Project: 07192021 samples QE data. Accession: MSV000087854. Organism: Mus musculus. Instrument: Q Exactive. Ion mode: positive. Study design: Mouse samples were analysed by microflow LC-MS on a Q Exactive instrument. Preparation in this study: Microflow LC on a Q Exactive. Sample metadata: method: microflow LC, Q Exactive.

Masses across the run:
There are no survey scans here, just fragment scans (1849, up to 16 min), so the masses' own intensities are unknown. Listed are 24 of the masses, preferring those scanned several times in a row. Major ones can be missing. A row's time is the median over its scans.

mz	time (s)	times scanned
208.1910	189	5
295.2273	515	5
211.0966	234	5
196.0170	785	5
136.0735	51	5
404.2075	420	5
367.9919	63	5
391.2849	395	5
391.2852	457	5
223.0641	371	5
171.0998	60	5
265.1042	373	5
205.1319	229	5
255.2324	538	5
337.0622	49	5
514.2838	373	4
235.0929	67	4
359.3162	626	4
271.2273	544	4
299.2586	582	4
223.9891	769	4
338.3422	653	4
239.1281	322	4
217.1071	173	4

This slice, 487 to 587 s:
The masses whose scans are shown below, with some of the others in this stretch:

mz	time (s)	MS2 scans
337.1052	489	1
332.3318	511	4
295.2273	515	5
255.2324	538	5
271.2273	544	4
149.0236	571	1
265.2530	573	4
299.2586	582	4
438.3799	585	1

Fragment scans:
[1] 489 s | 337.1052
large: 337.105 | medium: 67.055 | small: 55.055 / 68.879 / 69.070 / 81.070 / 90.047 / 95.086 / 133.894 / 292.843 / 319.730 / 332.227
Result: Best ion formula, uncertain: C18H18NaO5+.
Peak assignments:
  337.105 C18H18NaO5+ precursor
  95.086 C7H11+
  90.047 C7H6+•
  81.070 C6H9+
  69.070 C5H9+
  67.055 C5H7+
  55.055 C4H7+

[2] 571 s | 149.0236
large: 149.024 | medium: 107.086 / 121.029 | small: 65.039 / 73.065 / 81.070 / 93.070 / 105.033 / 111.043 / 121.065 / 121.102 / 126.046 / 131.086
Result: Ion formula C8H5O3+; adduct and structure open.

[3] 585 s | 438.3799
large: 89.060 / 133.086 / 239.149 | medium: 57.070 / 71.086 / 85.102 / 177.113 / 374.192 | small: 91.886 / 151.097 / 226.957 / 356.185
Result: Ion C23H52NO6+, likely [M+NH4]+ of C23H48O6; structure open.
Peak assignments:
  239.149 C10H23O6+
  151.097 C6H15O4+
  85.102 C6H13+
  71.086 C5H11+
  57.070 C4H9+
Ranked candidates for C23H48O6 [M+NH4]+:
  2-[2-[2-[2-(2-tridecoxyethoxy)ethoxy]ethoxy]ethoxy]ethanol, CCCCCCCCCCCCCOCCOCCOCCOCCOCCO: 0.13
  CCCCCCCCCCCC(C)OCCOCCOCCOCCOCCO (in silico): 0.08
  CCCCCCCC(CCCCC)OCCOCCOCCOCCOCCO: 0.03
  other: 0.76

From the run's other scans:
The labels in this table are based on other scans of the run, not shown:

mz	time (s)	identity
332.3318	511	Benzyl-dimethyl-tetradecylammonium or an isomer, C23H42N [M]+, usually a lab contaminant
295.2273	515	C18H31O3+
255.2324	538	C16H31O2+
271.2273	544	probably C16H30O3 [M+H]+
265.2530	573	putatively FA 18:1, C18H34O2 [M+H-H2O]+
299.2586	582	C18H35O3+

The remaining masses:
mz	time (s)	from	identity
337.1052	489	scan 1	tentatively C18H18NaO5+
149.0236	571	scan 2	probably C8H5O3+
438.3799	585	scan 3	probably C23H48O6 [M+NH4]+